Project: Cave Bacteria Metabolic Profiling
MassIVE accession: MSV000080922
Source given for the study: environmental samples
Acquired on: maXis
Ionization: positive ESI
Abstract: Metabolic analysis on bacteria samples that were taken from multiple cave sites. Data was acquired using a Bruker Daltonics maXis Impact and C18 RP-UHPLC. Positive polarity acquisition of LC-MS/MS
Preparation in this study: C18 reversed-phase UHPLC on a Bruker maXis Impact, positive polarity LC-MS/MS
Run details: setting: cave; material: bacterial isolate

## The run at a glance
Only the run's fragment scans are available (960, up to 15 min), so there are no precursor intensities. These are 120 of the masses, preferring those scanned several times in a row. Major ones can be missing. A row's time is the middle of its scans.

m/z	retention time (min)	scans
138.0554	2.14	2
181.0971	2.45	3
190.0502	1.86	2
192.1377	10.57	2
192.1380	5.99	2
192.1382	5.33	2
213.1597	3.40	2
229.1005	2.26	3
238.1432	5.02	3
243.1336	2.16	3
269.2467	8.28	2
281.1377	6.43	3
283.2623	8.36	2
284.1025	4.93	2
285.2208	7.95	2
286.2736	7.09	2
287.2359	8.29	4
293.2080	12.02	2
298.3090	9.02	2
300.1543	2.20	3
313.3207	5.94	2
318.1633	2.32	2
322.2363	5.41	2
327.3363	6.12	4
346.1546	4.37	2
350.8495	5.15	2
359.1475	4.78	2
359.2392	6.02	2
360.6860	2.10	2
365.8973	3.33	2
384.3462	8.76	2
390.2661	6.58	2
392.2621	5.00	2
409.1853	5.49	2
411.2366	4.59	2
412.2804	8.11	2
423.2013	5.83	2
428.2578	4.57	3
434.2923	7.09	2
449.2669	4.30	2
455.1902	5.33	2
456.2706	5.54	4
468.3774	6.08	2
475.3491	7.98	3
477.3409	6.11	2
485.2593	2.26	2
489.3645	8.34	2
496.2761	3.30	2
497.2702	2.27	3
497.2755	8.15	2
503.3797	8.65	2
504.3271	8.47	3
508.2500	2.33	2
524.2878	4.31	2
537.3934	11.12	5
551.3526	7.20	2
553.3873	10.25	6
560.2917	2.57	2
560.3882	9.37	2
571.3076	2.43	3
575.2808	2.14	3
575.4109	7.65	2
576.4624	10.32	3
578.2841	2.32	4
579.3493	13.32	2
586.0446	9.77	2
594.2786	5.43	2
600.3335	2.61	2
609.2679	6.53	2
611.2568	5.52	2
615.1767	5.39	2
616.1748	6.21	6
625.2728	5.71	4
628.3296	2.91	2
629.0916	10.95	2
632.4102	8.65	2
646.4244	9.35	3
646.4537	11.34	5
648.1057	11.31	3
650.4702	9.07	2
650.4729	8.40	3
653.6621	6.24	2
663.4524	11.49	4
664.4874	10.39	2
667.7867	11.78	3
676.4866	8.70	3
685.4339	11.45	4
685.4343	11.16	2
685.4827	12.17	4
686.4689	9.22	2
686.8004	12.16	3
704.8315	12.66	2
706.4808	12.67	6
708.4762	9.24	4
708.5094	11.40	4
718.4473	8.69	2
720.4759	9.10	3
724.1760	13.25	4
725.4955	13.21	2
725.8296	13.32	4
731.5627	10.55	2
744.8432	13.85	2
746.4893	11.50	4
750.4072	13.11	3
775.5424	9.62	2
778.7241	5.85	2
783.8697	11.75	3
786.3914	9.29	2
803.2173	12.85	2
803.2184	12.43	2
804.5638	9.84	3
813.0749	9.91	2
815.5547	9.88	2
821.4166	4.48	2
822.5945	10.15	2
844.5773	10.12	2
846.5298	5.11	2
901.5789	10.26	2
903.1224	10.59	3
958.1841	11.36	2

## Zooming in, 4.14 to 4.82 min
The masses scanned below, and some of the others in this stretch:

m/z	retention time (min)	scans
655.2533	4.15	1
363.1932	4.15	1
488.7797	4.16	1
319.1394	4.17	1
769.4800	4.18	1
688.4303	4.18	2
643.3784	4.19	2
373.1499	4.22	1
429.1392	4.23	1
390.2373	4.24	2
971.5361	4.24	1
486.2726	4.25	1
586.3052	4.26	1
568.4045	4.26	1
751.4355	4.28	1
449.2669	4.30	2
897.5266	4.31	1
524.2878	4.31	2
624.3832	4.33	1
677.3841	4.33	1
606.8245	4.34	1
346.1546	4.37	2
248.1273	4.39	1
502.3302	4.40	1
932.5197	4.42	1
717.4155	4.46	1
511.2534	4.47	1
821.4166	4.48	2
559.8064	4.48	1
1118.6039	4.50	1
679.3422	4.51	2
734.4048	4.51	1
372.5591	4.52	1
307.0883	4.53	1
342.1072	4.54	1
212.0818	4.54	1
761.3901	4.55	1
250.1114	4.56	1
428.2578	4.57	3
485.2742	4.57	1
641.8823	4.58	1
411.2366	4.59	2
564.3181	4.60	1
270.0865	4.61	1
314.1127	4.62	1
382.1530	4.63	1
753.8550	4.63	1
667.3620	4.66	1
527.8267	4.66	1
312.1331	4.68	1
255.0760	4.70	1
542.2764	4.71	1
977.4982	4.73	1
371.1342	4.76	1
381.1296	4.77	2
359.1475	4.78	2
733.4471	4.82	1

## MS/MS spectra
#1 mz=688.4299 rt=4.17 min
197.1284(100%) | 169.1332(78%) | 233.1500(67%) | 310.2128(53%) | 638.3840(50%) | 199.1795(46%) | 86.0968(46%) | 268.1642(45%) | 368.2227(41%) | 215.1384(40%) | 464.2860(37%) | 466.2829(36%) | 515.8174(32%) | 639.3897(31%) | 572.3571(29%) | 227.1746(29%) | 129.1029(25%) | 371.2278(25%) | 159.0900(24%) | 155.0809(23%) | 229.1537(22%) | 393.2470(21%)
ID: Low-mass fragments fit 86.0968 C5H12N+. No confident formula. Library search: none.

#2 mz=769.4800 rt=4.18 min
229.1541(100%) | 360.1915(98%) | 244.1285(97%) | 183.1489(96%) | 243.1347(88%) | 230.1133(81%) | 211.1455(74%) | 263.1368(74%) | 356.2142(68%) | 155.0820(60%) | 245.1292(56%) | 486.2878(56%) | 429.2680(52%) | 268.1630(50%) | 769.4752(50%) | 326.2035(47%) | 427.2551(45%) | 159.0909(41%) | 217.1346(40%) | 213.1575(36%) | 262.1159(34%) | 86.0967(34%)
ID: Low-mass fragments fit 86.0967 C5H12N+. No confident formula. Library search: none.

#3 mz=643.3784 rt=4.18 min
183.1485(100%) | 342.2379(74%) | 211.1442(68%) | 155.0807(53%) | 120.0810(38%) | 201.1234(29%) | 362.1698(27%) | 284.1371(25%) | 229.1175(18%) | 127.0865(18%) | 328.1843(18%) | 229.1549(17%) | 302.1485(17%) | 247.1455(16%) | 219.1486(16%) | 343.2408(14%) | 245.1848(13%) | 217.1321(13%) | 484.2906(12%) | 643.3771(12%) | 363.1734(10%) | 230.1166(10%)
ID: Ion C33H51N6O7+, likely [M+H]+ of C33H50N6O7; structure open. (p = 0.80). Class: Polypeptides.
Peak formulas, by exact mass:
120.0810 C8H10N+
127.0865 C6H11N2O+
155.0807 C7H11N2O2+
183.1485 C10H19N2O+
201.1234 C9H17N2O3+
211.1442 C11H19N2O2+
217.1321 C13H17N2O+
219.1486 C13H19N2O+
229.1549 C11H21N2O3+
230.1166 C14H16NO2+
245.1848 C12H25N2O3+
643.3771 precursor
Candidates for C33H50N6O7 [M+H]+, with the chance of each:
CCC(C)C(NC(=O)C(NC(=O)C1CCCN1C(=O)C(Cc1ccccc1)NC(=O)C1CCCN1C(=O)CN)C(C)CC)C(=O)O (0.09)
CCC(C)C(NC(=O)C1CCCN1C(=O)C(Cc1ccccc1)NC(=O)C1CCCN1C(=O)CN)C(=O)NC(CC(C)C)C(=O)O (0.03)
none of these (0.88)

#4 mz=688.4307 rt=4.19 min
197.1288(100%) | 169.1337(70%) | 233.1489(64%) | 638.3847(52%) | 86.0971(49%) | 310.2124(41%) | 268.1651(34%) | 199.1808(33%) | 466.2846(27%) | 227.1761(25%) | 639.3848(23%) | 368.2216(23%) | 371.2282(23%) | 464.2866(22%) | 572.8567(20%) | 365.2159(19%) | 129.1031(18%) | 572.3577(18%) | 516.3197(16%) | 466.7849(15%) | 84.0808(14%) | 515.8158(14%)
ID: Low-mass fragments fit 86.0971 C5H12N+, 84.0808 C5H10N+. No confident formula. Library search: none.

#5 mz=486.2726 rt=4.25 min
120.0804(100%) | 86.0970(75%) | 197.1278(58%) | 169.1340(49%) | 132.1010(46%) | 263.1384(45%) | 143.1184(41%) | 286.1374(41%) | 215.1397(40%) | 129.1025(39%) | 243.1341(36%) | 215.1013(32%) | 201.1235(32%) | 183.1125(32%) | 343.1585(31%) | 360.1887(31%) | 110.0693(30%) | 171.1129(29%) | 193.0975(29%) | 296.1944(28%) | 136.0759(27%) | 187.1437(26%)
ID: Low-mass fragments fit 86.0970 C5H12N+. No confident formula. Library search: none.

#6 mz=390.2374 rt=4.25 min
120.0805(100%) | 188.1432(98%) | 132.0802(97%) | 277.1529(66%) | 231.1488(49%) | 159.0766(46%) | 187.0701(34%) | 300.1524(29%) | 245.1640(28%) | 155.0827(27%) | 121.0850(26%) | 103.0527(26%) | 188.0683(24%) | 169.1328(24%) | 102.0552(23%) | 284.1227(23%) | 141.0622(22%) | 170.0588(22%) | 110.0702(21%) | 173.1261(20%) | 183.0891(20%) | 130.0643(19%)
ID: Ion formula probably C21H32N3O4+. A better scan would help confirm this. (p = 0.76).
Peak formulas, by exact mass:
102.0552 C4H8NO2+
103.0527 C8H7+
110.0702 C5H8N3+
120.0805 C8H10N+
130.0643 C9H8N+
132.0802 C9H10N+
155.0827 C7H11N2O2+
159.0766 C6H11N2O3+
169.1328 C9H17N2O+
170.0588 C11H8NO+
187.0701 C7H11N2O4+
188.1432 C13H18N+
231.1488 C14H19N2O+ loss of C7H13NO3
245.1640 C15H21N2O+ loss of C6H11NO3
277.1529 C15H21N2O3+ loss of C6H11NO

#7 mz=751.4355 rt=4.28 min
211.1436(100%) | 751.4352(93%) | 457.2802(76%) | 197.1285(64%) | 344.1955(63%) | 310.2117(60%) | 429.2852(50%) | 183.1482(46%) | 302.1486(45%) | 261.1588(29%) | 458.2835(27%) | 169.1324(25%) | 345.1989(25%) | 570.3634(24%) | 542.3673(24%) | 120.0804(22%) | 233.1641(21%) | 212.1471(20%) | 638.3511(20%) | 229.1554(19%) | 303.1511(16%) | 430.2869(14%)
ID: No confident formula. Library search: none.

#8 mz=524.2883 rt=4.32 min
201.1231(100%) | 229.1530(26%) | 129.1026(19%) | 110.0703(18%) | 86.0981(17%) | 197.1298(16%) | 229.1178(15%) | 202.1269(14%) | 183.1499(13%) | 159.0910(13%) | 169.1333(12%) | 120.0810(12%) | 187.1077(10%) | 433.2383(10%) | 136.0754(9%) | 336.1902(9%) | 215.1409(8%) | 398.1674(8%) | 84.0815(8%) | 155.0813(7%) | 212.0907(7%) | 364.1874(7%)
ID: Low-mass fragments fit 86.0981 C5H12N+, 84.0815 C5H10N+. No confident formula. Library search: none.

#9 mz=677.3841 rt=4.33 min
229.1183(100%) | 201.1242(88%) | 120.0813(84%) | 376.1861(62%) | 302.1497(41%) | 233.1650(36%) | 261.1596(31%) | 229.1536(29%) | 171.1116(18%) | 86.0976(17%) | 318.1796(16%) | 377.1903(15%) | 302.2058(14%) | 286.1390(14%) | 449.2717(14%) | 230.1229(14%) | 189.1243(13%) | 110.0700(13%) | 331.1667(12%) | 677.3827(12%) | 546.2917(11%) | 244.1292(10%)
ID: Low-mass fragments fit 86.0976 C5H12N+. No confident formula. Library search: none.

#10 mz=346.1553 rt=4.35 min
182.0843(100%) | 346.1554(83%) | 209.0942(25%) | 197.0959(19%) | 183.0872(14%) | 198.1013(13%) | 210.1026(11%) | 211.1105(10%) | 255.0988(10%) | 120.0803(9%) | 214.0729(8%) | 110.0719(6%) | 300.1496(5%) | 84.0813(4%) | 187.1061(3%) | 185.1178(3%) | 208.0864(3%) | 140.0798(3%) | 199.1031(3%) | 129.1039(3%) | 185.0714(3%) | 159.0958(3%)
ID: Ion C21H20N3O2+, likely [M+H]+ of C21H19N3O2; structure open. (p = 0.72).
Peak formulas, by exact mass:
110.0719 C5H8N3+
120.0803 C8H10N+
197.0959 C14H13O+ loss of C7H7N3O
198.1013 C12H12N3+ loss of C9H8O2
210.1026 C13H12N3+ loss of C8H8O2
211.1105 C15H15O+ loss of C6H5N3O
300.1496 C20H18N3+ loss of CH2O2
346.1554 precursor

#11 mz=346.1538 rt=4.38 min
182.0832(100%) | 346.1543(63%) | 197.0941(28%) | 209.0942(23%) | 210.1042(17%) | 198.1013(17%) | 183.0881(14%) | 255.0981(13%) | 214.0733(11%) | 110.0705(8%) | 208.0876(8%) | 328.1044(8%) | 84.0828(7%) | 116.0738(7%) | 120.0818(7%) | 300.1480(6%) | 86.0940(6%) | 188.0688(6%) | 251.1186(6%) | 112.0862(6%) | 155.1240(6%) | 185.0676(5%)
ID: Ion C21H20N3O2+, likely [M+H]+ of C21H19N3O2; structure open. (p = 0.71).
Peak formulas, by exact mass:
110.0705 C5H8N3+
112.0862 C5H10N3+
120.0818 C8H10N+
188.0688 C11H10NO2+ loss of C10H10N2
198.1013 C12H12N3+ loss of C9H8O2
208.0876 C13H10N3+ loss of C8H10O2
251.1186 C16H15N2O+ loss of C5H5NO
300.1480 C20H18N3+ loss of CH2O2
346.1543 precursor

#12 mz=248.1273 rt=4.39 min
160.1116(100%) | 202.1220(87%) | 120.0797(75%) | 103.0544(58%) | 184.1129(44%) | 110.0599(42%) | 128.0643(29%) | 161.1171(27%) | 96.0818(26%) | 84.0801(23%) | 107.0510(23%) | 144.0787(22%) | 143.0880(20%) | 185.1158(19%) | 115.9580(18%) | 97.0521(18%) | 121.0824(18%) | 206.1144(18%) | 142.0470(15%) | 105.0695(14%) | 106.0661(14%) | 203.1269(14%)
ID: Ion C14H18NO3+, likely [M+H]+ of C14H17NO3; structure open. (p = 0.96).
Peak formulas, by exact mass:
84.0801 C5H10N+ loss of C9H8O3
96.0818 C6H10N+ loss of C8H8O3
103.0544 C8H7+ loss of C6H11NO3
105.0695 C8H9+ loss of C6H9NO3
106.0661 C7H8N+ loss of C7H10O3
110.0599 C6H8NO+ loss of C8H10O2
120.0797 C8H10N+ loss of C6H8O3
160.1116 C11H14N+ loss of C3H4O3
184.1129 C13H14N+ loss of CH2O2 + H2O
202.1220 C13H16NO+ loss of CH2O2

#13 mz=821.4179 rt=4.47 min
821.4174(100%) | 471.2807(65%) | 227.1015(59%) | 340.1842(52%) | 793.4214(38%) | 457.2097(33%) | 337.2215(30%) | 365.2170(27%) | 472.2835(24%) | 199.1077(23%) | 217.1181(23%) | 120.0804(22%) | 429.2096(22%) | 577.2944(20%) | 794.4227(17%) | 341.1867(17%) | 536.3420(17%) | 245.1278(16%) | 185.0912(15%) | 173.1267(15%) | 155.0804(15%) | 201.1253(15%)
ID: Ion C41H57N8O10+, likely [M+H]+ of C41H56N8O10; structure open. A better scan would help confirm this. (p = 0.75).
Peak formulas, by exact mass:
120.0804 C8H10N+
199.1077 C9H15N2O3+
793.4214 C40H57N8O9+ loss of CO
821.4174 precursor

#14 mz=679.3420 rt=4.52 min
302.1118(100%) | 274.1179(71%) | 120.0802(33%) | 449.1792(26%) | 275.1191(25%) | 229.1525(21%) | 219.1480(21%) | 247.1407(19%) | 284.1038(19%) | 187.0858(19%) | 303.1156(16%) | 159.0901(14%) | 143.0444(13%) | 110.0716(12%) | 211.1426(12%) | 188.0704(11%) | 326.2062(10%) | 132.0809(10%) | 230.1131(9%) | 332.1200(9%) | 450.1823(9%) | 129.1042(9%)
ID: No confident formula. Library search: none.

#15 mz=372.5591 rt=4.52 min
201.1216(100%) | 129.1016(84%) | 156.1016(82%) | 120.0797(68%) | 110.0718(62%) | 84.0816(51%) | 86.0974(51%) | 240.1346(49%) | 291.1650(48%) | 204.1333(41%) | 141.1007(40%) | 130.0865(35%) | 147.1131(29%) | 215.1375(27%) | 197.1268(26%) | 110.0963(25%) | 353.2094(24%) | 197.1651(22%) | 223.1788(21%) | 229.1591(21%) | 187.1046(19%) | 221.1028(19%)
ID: Low-mass fragments fit 86.0974 C5H12N+, 84.0816 C5H10N+. No confident formula. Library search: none.

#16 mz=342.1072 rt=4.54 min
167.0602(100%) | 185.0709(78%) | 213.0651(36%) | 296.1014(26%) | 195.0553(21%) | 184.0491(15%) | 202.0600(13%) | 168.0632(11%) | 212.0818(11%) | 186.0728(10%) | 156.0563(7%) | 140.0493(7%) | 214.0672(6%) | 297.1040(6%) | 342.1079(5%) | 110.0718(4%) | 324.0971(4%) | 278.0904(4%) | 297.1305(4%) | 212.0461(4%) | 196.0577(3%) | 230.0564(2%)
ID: Ion C17H16N3O5+, likely [M+H]+ of C17H15N3O5; structure open. (p = 0.99). Class: Carboxylic acids and derivatives.
Peak formulas, by exact mass:
110.0718 C5H8N3+
140.0493 C10H6N+
156.0563 C9H6N3+ loss of C8H10O5
167.0602 C11H7N2+ loss of C6H9NO5
184.0491 C10H6N3O+ loss of C7H10O4
185.0709 C11H9N2O+ loss of C6H7NO4
195.0553 C12H7N2O+ loss of C5H9NO4
202.0600 C10H8N3O2+ loss of C7H8O3
212.0818 C12H10N3O+ loss of C5H6O4
213.0651 C12H9N2O2+ loss of C5H7NO3
296.1014 C16H14N3O3+ loss of CH2O2
324.0971 C17H14N3O4+ loss of H2O
342.1079 precursor
Candidates for C17H15N3O5 [M+H]+, with the chance of each:
O=C(O)CCC(NC(=O)c1cc2c(cn1)[nH]c1ccccc12)C(=O)O (in silico) (0.12)
O=C(O)CCC(NC(=O)c1nccc2c1[nH]c1ccccc12)C(=O)O (in silico) (0.08)
none of these (0.80)

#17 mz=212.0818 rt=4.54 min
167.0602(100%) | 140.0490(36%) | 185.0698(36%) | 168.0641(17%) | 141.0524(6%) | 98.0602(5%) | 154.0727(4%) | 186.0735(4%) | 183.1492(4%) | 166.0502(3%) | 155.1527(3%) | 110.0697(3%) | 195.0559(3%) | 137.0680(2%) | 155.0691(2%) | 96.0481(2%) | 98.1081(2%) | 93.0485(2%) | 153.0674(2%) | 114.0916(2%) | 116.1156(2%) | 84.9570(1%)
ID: Ion C12H10N3O+, likely [M+H]+ of C12H9N3O; structure open. (p = 0.96).
Peak formulas, by exact mass:
140.0490 C10H6N+ loss of C2H4N2O
167.0602 C11H7N2+ loss of CH3NO
185.0698 C11H9N2O+ loss of HCN
Candidates for C12H9N3O [M+H]+, with the chance of each:
9H-Pyrido[3,4-b]indole-1-carboxamide, NC(=O)c1nccc2c1[nH]c1ccccc12 (0.32)
9H-pyrido[3,4-b]indole-3-carboxamide, NC(=O)c1cc2c(cn1)[nH]c1ccccc12 (0.11)
1H-indeno[1,2-b]pyrazine-2-carboxamide, NC(=O)c1cnc2c3ccccc3cc-2[nH]1 (0.05)
none of these (0.52)

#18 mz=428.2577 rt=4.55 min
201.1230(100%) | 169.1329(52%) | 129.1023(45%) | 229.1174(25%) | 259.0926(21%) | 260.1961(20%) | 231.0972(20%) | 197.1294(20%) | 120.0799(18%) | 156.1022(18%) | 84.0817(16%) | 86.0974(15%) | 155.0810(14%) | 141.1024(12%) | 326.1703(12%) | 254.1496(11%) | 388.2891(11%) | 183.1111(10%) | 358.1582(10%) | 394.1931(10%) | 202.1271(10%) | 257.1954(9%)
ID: Low-mass fragments fit 86.0974 C5H12N+, 84.0817 C5H10N+. Ranked ion formulas (unconfirmed): C21H38N3O4S+ 0.12. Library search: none.

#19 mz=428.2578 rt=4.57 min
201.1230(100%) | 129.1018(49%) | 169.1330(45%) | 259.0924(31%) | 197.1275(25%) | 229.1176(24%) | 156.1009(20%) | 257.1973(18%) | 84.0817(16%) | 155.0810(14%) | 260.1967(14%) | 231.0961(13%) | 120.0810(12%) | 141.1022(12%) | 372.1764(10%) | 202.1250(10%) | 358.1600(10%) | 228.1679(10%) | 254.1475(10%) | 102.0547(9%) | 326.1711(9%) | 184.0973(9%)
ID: Low-mass fragments fit 102.0547 C4H8NO2+, 84.0817 C5H10N+. Ranked ion formulas (unconfirmed): C21H38N3O4S+ 0.12. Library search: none.

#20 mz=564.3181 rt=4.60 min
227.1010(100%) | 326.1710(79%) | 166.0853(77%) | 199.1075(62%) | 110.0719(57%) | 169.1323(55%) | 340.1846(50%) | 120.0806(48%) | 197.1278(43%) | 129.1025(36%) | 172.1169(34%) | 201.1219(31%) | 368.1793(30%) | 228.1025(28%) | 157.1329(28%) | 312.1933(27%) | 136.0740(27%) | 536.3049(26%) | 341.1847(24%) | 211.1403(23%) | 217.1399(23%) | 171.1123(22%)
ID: No confident formula. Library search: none.

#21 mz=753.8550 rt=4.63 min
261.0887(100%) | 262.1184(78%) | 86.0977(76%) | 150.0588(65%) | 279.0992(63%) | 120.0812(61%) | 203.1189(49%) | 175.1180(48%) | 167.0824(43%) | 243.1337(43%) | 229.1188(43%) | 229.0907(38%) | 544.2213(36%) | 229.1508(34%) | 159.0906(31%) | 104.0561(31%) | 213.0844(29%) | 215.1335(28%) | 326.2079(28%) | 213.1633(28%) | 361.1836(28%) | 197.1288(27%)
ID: Low-mass fragments fit 86.0977 C5H12N+. No confident formula. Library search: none.

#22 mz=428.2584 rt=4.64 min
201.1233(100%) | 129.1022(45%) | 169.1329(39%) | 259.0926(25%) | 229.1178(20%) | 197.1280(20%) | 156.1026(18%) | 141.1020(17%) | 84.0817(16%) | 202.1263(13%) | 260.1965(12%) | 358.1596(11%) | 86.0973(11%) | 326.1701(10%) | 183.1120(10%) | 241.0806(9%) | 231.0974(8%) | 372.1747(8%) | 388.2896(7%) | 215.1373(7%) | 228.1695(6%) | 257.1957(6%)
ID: Low-mass fragments fit 86.0973 C5H12N+, 84.0817 C5H10N+. Ranked ion formulas (unconfirmed): C21H38N3O4S+ 0.11. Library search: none.

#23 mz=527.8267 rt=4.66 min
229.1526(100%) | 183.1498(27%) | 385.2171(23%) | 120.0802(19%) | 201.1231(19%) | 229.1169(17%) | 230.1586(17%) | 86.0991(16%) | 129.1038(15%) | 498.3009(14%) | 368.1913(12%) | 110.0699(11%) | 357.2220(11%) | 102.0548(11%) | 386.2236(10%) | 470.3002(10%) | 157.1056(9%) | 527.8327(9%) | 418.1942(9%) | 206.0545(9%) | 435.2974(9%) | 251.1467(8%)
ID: Low-mass fragments fit 129.1038 C6H13N2O+, 102.0548 C4H8NO2+. No confident formula. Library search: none.

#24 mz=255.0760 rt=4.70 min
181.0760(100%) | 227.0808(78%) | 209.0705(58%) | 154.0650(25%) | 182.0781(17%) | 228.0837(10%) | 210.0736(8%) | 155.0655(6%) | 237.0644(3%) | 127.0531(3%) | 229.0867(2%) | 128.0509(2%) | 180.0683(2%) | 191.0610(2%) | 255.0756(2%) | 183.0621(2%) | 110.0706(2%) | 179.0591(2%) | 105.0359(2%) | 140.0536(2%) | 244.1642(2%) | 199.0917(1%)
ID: Level 3: related to the [M+H]+ ion of 11-Hydroxycanthin-6-one, O=c1cccc2c1c1cc[nH]c3ccc(=O)n2c31, with +H2O (+18.0106 Da). (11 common, 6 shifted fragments) That gives C14H11N2O3+. Treat the relationship as a lead only.
Peak formulas, by exact mass:
127.0531 C10H7+ loss of C4H4N2O3
128.0509 C9H6N+ loss of C5H5NO3
154.0650 C11H8N+ loss of C3H3NO3
179.0591 C12H7N2+ loss of C2H4O3
181.0760 C12H9N2+ loss of C2H2O3
191.0610 C13H7N2+ loss of CH2O2 + H2O
209.0705 C13H9N2O+ loss of CH2O2
227.0808 C13H11N2O2+ loss of CO
237.0644 C14H9N2O2+ loss of H2O
255.0756 precursor

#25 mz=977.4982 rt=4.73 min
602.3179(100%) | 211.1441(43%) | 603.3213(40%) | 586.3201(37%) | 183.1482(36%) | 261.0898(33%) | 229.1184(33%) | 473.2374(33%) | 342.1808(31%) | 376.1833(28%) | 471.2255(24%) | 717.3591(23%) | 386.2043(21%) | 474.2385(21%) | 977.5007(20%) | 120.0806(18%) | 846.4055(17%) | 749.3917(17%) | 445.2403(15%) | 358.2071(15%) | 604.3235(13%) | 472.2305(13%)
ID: No confident formula. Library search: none.

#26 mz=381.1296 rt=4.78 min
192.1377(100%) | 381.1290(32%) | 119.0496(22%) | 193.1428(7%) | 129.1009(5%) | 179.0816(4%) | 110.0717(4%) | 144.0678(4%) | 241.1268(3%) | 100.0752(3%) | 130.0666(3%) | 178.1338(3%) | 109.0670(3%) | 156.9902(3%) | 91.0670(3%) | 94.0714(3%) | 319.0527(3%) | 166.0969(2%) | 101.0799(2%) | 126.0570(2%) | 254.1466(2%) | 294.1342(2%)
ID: Ion formula probably C20H22NaO6+. This ion alone may not settle the call. Much of the strong signal is not assigned to this ion.

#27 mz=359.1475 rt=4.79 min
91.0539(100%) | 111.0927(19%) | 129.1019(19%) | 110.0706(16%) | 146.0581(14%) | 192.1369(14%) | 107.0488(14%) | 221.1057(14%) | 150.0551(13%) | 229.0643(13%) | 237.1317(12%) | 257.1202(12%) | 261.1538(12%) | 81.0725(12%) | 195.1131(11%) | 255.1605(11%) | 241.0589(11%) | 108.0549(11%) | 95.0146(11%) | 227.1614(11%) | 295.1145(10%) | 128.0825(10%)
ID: Low-mass fragments fit 111.0927 C6H11N2+. No confident formula. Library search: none.

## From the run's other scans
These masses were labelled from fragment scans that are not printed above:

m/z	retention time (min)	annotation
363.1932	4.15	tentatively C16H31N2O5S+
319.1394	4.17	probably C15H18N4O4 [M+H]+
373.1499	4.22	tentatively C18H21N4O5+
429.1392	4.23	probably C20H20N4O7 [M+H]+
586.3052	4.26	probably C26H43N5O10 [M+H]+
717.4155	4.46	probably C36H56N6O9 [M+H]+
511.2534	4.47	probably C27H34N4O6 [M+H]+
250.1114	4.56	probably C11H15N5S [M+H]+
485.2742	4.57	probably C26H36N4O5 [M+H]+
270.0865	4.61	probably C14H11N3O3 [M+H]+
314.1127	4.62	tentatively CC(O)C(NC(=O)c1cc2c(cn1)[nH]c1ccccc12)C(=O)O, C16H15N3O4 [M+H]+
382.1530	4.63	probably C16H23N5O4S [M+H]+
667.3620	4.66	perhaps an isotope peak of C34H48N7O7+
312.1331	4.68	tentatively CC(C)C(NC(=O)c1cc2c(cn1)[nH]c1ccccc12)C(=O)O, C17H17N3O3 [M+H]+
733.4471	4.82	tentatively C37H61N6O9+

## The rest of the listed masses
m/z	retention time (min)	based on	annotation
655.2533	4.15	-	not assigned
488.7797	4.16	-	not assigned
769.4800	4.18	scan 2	not assigned
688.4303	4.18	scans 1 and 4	not assigned
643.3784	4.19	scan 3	probably C33H50N6O7 [M+H]+
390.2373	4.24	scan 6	tentatively C21H32N3O4+
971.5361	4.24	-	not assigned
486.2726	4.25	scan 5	not assigned
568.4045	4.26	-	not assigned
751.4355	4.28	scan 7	not assigned
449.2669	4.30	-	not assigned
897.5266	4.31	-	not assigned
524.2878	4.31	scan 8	not assigned
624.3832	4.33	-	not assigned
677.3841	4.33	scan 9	not assigned
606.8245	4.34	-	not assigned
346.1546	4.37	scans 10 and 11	probably C21H19N3O2 [M+H]+
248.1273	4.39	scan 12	probably C14H17NO3 [M+H]+
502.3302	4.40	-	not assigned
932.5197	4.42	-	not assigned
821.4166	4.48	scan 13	probably C41H56N8O10 [M+H]+
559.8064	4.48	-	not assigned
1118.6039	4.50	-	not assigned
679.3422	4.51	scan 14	not assigned
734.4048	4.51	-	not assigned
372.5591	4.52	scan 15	not assigned
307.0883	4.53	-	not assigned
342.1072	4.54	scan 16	probably C17H15N3O5 [M+H]+
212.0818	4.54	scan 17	probably C12H9N3O [M+H]+
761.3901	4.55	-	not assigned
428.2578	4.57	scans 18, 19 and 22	not assigned
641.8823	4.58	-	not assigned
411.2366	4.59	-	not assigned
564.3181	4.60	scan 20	not assigned
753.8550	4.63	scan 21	not assigned
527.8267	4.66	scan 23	not assigned
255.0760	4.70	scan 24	C14H11N2O3+
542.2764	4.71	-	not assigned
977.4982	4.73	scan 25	not assigned
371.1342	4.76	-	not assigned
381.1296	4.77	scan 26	tentatively C20H22NaO6+ (the spectrum may be mixed)
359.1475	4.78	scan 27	not assigned